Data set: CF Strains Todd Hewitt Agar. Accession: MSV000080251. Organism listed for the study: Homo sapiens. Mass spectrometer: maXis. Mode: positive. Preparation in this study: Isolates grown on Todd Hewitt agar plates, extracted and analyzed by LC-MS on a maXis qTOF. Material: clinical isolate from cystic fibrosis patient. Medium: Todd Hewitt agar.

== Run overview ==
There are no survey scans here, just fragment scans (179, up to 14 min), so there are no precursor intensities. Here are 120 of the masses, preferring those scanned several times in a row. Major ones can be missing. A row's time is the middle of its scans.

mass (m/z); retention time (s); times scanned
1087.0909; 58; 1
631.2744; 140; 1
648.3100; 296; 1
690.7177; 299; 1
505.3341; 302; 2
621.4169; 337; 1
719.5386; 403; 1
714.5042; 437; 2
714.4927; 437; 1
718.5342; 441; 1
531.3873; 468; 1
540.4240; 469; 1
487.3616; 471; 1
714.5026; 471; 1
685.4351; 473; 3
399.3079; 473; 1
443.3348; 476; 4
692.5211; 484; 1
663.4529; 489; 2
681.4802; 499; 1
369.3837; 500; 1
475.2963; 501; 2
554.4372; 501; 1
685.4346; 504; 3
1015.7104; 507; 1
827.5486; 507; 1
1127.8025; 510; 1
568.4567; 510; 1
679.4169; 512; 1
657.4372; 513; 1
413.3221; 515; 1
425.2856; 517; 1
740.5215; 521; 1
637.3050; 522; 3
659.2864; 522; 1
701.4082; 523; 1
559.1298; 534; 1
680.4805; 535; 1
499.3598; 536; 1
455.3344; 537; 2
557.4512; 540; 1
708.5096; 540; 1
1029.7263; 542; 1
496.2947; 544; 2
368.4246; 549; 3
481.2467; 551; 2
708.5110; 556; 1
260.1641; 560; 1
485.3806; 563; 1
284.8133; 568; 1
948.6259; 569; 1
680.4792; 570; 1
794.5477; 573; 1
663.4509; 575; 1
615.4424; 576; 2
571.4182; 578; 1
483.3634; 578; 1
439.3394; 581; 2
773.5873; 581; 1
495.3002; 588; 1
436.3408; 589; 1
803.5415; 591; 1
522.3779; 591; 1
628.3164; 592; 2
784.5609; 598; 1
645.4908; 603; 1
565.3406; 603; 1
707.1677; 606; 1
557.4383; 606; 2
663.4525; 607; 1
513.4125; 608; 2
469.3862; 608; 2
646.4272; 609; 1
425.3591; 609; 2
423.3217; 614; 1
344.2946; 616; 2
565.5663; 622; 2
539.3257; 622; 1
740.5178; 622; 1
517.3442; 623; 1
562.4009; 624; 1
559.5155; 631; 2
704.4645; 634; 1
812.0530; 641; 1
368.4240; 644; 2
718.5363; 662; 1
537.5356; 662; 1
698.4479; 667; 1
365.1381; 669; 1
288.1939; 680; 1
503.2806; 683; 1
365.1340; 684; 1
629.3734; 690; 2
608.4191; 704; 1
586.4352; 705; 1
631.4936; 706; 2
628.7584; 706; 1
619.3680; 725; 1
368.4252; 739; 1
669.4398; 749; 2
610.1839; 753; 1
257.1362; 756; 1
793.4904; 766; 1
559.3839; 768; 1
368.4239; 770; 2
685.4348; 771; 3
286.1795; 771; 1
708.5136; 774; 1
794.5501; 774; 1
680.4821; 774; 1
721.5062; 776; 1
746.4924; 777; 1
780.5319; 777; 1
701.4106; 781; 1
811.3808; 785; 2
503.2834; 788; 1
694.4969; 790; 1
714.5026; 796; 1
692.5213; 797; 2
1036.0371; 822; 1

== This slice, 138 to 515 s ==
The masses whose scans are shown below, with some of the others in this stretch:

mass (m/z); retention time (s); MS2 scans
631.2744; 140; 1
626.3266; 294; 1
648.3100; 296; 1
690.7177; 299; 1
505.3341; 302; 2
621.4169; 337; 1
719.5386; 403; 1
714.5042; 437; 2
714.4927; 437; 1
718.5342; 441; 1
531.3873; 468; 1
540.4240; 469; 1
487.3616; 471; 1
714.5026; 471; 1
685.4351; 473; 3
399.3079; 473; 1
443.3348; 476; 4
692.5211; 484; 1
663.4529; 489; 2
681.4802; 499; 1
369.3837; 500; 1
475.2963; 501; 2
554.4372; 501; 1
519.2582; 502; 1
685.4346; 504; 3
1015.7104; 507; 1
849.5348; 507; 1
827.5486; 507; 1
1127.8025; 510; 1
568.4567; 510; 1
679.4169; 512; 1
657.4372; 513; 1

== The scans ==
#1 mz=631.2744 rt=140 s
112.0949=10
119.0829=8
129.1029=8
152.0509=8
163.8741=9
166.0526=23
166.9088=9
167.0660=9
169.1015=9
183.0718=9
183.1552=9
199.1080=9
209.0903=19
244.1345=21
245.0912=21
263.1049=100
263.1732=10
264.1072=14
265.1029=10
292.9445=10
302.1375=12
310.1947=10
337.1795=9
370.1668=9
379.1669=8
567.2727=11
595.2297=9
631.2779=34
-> Likely formula C26H42N6O10S ([M+H]+, ion C26H43N6O10S+). A better scan would help confirm this.
Annotated peaks: 129.1029: C6H13N2O+ | 166.0526: C5H12NO3S+ | 169.1015: C13H13+ | 199.1080: C9H15N2O3+ | 209.0903: C10H13N2O3+ | 567.2727: C25H39N6O9+ | 631.2779: precursor
Candidates for C26H42N6O10S [M+H]+, with the chance of each: CS(=O)CCC(NC(=O)C1CCCN1C(=O)C(CCC(=O)O)NC(=O)C(CCCCN)NC(=O)C1CCC(=O)N1)C(=O)O (in silico) (0.17) | other (0.83)

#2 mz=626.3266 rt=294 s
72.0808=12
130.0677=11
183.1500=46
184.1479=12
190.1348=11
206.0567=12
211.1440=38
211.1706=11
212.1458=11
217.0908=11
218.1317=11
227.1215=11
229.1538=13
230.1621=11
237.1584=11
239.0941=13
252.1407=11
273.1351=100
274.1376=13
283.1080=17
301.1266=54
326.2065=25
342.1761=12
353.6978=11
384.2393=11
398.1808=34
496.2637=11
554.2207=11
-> Likely formula C31H43N7O7 ([M+H]+, ion C31H44N7O7+). A better scan would help confirm this.
Annotated peaks: 72.0808: C4H10N+ | 183.1500: C10H19N2O+ | 211.1440: C11H19N2O2+ | 229.1538: C11H21N2O3+ | 237.1584: C13H21N2O2+ | 283.1080: C16H15N2O3+ | 342.1761: C14H24N5O5+ | 398.1808: C20H24N5O4+

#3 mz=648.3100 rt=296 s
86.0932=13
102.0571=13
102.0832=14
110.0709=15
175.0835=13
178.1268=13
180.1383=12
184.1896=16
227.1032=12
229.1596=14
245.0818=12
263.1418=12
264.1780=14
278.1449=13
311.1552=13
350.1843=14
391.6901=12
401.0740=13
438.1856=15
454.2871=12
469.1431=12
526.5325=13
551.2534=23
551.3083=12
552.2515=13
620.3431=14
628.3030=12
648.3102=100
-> Elutes with scan 2, and the two masses fit one molecule, C31H43N7O7, as [M+H]+ there and [M+Na]+ here. So this ion is probably C31H43N7NaO7+.
Annotated peaks: 110.0709: C5H8N3+ | 175.0835: C8H12N2NaO+ | 180.1383: C11H18NO+ | 229.1596: C16H21O+ | 401.0740: C20H14N2NaO6+ | 551.2534: C26H36N6NaO6+ | 648.3102: precursor

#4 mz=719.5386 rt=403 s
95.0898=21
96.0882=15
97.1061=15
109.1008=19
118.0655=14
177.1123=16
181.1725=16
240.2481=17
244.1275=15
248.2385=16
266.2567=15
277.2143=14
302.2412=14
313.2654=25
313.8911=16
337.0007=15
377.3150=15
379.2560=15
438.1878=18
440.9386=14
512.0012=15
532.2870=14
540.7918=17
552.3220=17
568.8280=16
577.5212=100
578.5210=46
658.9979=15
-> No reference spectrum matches. No formula scored well. Losses from the precursor: C2H8NO4P to 578.5210. Low-mass fragments fit 118.0655 C8H8N+, 109.1008 C8H13+.

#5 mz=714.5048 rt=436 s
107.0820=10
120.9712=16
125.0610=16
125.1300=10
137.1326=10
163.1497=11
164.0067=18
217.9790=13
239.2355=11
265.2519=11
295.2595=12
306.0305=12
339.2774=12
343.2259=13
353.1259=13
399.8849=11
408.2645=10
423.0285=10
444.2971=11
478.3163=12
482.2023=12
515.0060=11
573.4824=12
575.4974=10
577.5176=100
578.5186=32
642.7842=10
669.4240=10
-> Probably PE 32:0, C37H74NO8P, as [M+Na]+. This ion alone may not settle the call.
Annotated peaks: 137.1326: C10H17+ | 164.0067: C2H8NNaO4P+ | 239.2355: C16H31O+ | 265.2519: C18H33O+ | 295.2595: C17H36NaO2+ | 408.2645: C21H40NNaO3P+ | 573.4824: C35H66NaO4+ | 575.4974: C35H68NaO4+

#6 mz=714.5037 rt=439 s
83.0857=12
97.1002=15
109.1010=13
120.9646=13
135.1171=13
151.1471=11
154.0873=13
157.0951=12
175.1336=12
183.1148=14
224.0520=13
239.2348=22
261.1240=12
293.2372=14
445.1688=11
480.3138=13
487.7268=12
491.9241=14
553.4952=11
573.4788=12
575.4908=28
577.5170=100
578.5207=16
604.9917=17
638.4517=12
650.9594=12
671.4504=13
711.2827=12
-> Probably PE 32:0, C37H74NO8P, as [M+Na]+. This ion alone may not settle the call.
Annotated peaks: 83.0857: C6H11+ | 97.1002: C7H13+ | 109.1010: C8H13+ | 135.1171: C10H15+ | 151.1471: C11H19+ | 175.1336: C9H19O3+ | 239.2348: C16H31O+ | 577.5170: C35H70NaO4+

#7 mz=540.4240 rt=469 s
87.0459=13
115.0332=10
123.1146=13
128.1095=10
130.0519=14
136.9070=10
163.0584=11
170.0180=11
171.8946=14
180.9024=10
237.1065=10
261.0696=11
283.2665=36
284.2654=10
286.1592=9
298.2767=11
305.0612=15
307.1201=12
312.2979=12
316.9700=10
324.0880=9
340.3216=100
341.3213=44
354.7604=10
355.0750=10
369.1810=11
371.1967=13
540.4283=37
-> Tentative composition C31H58NO6+. Much of the strong signal is not assigned to this ion.

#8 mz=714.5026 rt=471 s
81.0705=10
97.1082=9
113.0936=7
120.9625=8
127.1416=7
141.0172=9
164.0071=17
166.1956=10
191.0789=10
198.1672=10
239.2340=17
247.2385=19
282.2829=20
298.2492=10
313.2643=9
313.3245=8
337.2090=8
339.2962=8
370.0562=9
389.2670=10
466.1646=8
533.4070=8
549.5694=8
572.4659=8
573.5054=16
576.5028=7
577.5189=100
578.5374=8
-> Tentative composition C39H73NO8P+. A better scan would help confirm this.
Annotated peaks: 81.0705: C6H9+ | 141.0172: C6H5O4+ | 389.2670: C24H37O4+ | 572.4659: C36H62NO4+ | 577.5189: C37H69O4+

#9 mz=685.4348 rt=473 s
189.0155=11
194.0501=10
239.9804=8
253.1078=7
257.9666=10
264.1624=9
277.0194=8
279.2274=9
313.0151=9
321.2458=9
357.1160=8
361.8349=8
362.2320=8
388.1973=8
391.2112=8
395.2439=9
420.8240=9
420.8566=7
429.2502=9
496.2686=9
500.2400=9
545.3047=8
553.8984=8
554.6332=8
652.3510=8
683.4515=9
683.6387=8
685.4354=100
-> Tentative composition C42H63NaO4P+. This ion alone may not settle the call.

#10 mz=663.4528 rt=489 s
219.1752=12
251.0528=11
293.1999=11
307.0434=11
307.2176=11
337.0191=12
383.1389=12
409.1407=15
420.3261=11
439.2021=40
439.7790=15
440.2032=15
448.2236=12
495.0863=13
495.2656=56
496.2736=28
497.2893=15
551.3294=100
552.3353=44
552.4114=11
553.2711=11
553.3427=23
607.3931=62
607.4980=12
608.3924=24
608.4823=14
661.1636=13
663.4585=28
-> [M+H]+ of C42H63O4P; a weak lead is Tris(2,4-di-tert-butylphenyl)phosphate, CC(C)(C)c1ccc(OP(=O)(Oc2ccc(C(C)(C)C)cc2C(C)(C)C)Oc2ccc(C(C)(C)C)cc2C(C)(C)C)c(C(C)(C)C)c1 or something close to it. Likely class: Organic phosphoric acids and derivatives.
Annotated peaks: 219.1752: C15H23O+ | 383.1389: C22H24O4P+ | 439.2021: C26H32O4P+ | 495.2656: C30H40O4P+ | 551.3294: C34H48O4P+ | 553.3427: C34H50O4P+ | 607.3931: C38H56O4P+ | 663.4585: precursor
Candidates for C42H63O4P [M+H]+, with the chance of each: Tris(2,4-di-tert-butylphenyl)phosphate, CC(C)(C)c1ccc(OP(=O)(Oc2ccc(C(C)(C)C)cc2C(C)(C)C)Oc2ccc(C(C)(C)C)cc2C(C)(C)C)c(C(C)(C)C)c1 (0.43) | tris(2,6-ditert-butylphenyl) phosphate, CC(C)(C)c1cccc(C(C)(C)C)c1OP(=O)(Oc1c(C(C)(C)C)cccc1C(C)(C)C)Oc1c(C(C)(C)C)cccc1C(C)(C)C (0.07) | tris(2,5-ditert-butylphenyl) phosphate, CC(C)(C)c1ccc(C(C)(C)C)c(OP(=O)(Oc2cc(C(C)(C)C)ccc2C(C)(C)C)Oc2cc(C(C)(C)C)ccc2C(C)(C)C)c1 (0.03) | other (0.47)

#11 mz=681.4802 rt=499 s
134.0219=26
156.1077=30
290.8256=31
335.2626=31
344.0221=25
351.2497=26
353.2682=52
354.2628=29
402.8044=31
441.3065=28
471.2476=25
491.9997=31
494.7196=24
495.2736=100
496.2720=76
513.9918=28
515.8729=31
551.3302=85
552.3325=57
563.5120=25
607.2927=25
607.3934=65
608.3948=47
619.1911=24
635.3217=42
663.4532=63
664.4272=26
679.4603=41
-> Tentative composition C42H67NO4P+. The selected precursor is its M+1 isotope peak.

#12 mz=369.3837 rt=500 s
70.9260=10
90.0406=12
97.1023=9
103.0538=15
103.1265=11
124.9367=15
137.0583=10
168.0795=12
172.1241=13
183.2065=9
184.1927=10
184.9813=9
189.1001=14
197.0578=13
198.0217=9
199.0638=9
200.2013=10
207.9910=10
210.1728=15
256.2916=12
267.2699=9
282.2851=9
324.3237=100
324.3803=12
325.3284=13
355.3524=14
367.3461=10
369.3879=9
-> Likely formula C23H48N2O ([M+H]+, ion C23H49N2O+).

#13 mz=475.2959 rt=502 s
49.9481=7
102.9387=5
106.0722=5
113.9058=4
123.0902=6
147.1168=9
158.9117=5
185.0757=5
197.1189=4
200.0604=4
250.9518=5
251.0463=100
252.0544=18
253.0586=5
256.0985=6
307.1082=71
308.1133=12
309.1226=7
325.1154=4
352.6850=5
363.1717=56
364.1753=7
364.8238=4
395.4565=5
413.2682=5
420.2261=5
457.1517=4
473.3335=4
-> Tentatively bis(2,4-ditert-butylphenyl) hydrogen phosphate, CC(C)(C)c1ccc(OP(=O)(O)Oc2ccc(C(C)(C)C)cc2C(C)(C)C)c(C(C)(C)C)c1 (C28H43O4P, [M+H]+). Likely class: Organic phosphoric acids and derivatives.
Annotated peaks: 147.1168: C11H15+ | 307.1082: C16H20O4P+ | 309.1226: C16H22O4P+ | 363.1717: C20H28O4P+
Candidates for C28H43O4P [M+H]+, with the chance of each: bis(2,4-ditert-butylphenyl) hydrogen phosphate, CC(C)(C)c1ccc(OP(=O)(O)Oc2ccc(C(C)(C)C)cc2C(C)(C)C)c(C(C)(C)C)c1 (0.66) | other (0.34)

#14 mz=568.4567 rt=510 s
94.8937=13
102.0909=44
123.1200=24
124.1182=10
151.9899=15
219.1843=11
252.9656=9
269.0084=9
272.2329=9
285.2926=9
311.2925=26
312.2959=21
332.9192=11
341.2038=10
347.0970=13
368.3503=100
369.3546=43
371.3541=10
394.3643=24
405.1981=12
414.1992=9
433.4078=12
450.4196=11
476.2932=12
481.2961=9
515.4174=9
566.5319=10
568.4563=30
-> Tentative composition C33H62NO6+. A better scan would help confirm this.

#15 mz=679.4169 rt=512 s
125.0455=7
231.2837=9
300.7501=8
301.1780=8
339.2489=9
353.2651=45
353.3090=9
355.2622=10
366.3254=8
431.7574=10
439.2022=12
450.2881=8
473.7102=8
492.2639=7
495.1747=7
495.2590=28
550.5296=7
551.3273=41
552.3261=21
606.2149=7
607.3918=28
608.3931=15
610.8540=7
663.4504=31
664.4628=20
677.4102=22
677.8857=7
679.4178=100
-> Tentative composition C39H60NaO8+. This ion alone may not settle the call. Much of the strong signal is not assigned to this ion.

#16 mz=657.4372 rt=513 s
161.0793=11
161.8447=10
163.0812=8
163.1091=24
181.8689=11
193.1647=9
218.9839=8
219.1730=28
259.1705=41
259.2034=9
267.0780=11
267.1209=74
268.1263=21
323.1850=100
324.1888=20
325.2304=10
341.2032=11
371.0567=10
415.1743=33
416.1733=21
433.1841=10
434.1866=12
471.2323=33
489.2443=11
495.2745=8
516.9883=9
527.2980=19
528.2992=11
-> Tentatively CC(C)(C)c1cc(CCC(=O)OCC(CO)(CO)COC(=O)CCc2cc(C(C)(C)C)c(O)c(C(C)(C)C)c2)cc(C(C)(C)C)c1O (C39H60O8, [M+H]+). Likely class: Benzene and substituted derivatives.
Annotated peaks: 161.0793: C7H13O4+ | 219.1730: C15H23O+ | 259.1705: C17H23O2+ | 259.2034: C18H27O+ | 267.0780: C20H11O+ | 267.1209: C14H19O5+ | 323.1850: C18H27O5+ | 415.1743: C23H27O7+ | 433.1841: C23H29O8+ | 471.2323: C27H35O7+ | 489.2443: C27H37O8+ | 527.2980: C31H43O7+
Candidates for C39H60O8 [M+H]+, with the chance of each: CC(C)(C)c1cc(CCC(=O)OCC(CO)(CO)COC(=O)CCc2cc(C(C)(C)C)c(O)c(C(C)(C)C)c2)cc(C(C)(C)C)c1O (0.60) | CC(C)(C)c1cc(CCC(=O)OCC(C)(COC(=O)CCc2cc(C(C)(C)C)c(O)c(C(C)(C)C)c2)C(O)O)cc(C(C)(C)C)c1O (0.07) | other (0.33)

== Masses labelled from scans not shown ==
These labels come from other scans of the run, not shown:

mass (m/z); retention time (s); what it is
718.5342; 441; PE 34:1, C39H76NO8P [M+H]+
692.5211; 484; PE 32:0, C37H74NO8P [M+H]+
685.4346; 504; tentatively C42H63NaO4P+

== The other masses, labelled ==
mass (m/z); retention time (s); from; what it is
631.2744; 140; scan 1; probably C26H42N6O10S [M+H]+
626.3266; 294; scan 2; probably C31H43N7O7 [M+H]+
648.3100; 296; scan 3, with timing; probably [M+Na]+ of the molecule that gives 626.3266 (C31H43N7O7)
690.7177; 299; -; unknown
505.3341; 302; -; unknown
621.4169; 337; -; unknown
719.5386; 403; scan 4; unknown
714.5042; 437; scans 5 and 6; likely PE 32:0, C37H74NO8P [M+Na]+
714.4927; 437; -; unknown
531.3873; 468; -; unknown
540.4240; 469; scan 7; tentatively C31H58NO6+ (the spectrum may be mixed)
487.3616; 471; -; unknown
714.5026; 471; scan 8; tentatively C39H73NO8P+
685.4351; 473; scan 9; tentatively C42H63NaO4P+
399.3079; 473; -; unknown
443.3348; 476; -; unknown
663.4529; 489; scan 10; tentatively Tris(2,4-di-tert-butylphenyl)phosphate or an isomer, C42H63O4P [M+H]+, usually a lab contaminant
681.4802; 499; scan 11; perhaps an isotope peak of C42H67NO4P+
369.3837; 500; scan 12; probably C23H48N2O [M+H]+
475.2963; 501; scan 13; tentatively bis(2,4-ditert-butylphenyl) hydrogen phosphate, C28H43O4P [M+H]+, usually a lab contaminant
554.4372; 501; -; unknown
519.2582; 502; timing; probably [M+2Na-H]+ of the molecule that gives 475.2963 (C28H43O4P), usually a lab contaminant
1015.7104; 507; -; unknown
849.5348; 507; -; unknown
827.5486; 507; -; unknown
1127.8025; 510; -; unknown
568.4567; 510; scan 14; tentatively C33H62NO6+
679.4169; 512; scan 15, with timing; probably [M+Na]+ of the molecule that gives 657.4372 (C39H60O8), usually a lab contaminant
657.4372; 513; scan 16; tentatively CC(C)(C)c1cc(CCC(=O)OCC(CO)(CO)COC(=O)CCc2cc(C(C)(C)C)c(O)c(C(C)(C)C)c2)cc(C(C)(C)C)c1O, C39H60O8 [M+H]+, usually a lab contaminant

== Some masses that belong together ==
- At 294 s, 2 masses probably come from one molecule, C31H43N7O7: 626.3266 [M+H]+ and 648.3100 [M+Na]+.
- At 501 s, 2 masses probably come from one molecule, tentatively bis(2,4-ditert-butylphenyl) hydrogen phosphate (C28H43O4P), usually a lab contaminant: 475.2963 [M+H]+ and 519.2582 [M+2Na-H]+.
- At 513 s, 2 masses probably come from one molecule, tentatively CC(C)(C)c1cc(CCC(=O)OCC(CO)(CO)COC(=O)CCc2cc(C(C)(C)C)c(O)c(C(C)(C)C)c2)cc(C(C)(C)C)c1O (C39H60O8), usually a lab contaminant: 657.4372 [M+H]+ and 679.4169 [M+Na]+.